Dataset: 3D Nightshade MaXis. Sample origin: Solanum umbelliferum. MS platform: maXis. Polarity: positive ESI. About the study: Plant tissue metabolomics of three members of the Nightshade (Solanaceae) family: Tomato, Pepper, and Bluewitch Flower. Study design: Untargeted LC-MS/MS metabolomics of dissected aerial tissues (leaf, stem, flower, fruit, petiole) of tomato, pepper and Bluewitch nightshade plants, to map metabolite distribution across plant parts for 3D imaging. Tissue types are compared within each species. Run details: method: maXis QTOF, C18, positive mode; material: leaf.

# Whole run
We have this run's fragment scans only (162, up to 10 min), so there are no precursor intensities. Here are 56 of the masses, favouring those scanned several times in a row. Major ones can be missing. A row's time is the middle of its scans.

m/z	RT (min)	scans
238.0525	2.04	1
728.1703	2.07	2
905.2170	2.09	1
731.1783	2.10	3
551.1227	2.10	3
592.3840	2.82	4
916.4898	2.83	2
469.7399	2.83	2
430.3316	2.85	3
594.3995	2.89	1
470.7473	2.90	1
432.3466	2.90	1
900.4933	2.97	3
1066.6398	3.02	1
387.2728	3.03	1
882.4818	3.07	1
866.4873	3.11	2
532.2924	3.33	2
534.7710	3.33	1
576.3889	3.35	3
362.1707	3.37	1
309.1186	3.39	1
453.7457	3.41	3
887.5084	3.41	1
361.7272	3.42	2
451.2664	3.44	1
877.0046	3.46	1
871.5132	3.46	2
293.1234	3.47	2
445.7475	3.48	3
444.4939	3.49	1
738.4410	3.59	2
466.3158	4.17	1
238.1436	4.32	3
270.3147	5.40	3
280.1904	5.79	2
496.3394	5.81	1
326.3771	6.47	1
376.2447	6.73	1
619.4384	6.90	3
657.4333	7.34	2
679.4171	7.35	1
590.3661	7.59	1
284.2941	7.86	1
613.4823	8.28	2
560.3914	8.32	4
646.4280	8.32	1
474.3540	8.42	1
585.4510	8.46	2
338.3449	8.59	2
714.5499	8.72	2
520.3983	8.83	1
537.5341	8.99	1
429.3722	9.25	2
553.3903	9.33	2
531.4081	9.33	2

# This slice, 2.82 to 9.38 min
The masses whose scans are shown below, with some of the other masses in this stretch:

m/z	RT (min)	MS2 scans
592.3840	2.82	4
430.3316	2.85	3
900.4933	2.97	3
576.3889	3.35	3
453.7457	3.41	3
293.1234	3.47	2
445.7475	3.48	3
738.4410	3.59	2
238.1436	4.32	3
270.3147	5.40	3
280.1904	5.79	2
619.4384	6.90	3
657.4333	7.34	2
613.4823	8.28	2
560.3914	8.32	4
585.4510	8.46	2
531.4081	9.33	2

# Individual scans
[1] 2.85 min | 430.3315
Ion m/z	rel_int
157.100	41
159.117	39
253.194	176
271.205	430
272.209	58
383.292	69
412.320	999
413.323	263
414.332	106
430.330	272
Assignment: Likely formula C27H43NO3 ([M+H]+, ion C27H44NO3+).
Candidates for C27H43NO3 [M+H]+, with the chance of each: CC1CNC2(OC3CC4C5CC=C6CC(O)CCC6(C)C5CCC4(C)C3C2C)C(O)C1: 8% | CC1C2C(CC3C4CC=C5CC(O)CCC5(C)C4CCC32C)OC12CCC(CO)CN2: 3% | other: 89%

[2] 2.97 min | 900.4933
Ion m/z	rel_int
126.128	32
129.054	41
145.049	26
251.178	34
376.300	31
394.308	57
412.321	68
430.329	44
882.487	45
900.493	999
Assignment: Likely formula C45H73NO17 ([M+H]+, ion C45H74NO17+).

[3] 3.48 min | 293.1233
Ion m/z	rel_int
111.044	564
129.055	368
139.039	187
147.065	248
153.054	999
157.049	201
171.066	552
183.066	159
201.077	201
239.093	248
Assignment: Assigned product ions: 171.066 C8H11O4+, 153.054 C8H9O3+, 111.044 C6H7O2+. Ion formula C12H21O8+; adduct and structure open.

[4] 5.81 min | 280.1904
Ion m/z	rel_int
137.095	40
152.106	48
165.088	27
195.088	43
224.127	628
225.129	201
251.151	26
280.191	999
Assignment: Assigned ions: 224.127 C12H18NO3+, 152.106 C9H14NO+, 137.095 C9H13O+. Likely formula C16H25NO3 ([M+H]+, ion C16H26NO3+).

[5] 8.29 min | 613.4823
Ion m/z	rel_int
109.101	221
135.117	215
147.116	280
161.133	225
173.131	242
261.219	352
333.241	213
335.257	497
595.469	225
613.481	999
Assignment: Likely formula C39H64O5 ([M+H]+, ion C39H65O5+). Class: Glycerolipids.

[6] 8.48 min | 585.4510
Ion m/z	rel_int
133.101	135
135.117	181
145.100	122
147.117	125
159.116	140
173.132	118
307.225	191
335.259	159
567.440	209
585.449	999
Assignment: Peaks explained: 567.440 C37H59O4+, 307.225 C19H31O3+. Ion formula C37H61O5+; adduct and structure open.

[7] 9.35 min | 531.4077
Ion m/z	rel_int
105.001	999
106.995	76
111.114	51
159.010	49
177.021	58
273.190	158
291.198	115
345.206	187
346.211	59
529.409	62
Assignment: Likely formula C30H58O5S ([M+H]+, ion C30H59O5S+).
Candidates for C30H58O5S [M+H]+, with the chance of each: Didodecyl 3,3'-sulphinylbispropionate, CCCCCCCCCCCCOC(=O)CC[S+]([O-])CCC(=O)OCCCCCCCCCCCC: 44% | CCCCCCCCCCCCOC(=O)CCSCCC(=O)OCCCCCCC(O)CCCCC: 4% | CCCCCCCCCCCCOC(=O)CCSCC(O)C(=O)OCCCCCCCCCCCC: 3% | CCCCCCCCCCCCOC(=O)CCSCCC(=O)OCCCCCCCCCCCCO (in silico): 3% | other: 46%

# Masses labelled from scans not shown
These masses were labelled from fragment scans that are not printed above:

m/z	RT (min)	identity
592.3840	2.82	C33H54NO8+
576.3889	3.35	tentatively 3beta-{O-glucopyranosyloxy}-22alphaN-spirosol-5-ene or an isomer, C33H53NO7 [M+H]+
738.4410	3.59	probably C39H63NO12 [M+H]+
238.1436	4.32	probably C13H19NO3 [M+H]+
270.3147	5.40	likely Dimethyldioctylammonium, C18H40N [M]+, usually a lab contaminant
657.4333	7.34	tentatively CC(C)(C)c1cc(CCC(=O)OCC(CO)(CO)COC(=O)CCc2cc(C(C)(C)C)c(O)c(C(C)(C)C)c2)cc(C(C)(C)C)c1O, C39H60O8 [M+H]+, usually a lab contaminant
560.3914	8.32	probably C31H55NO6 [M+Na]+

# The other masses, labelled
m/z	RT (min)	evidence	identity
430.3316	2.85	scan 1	probably C27H43NO3 [M+H]+
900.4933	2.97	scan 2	probably C45H73NO17 [M+H]+
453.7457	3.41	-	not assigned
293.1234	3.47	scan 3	C12H21O8+
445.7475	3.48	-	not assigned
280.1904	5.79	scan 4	probably C16H25NO3 [M+H]+
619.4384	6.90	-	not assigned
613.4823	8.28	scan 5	probably C39H64O5 [M+H]+
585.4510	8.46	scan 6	C37H61O5+
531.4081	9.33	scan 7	probably C30H58O5S [M+H]+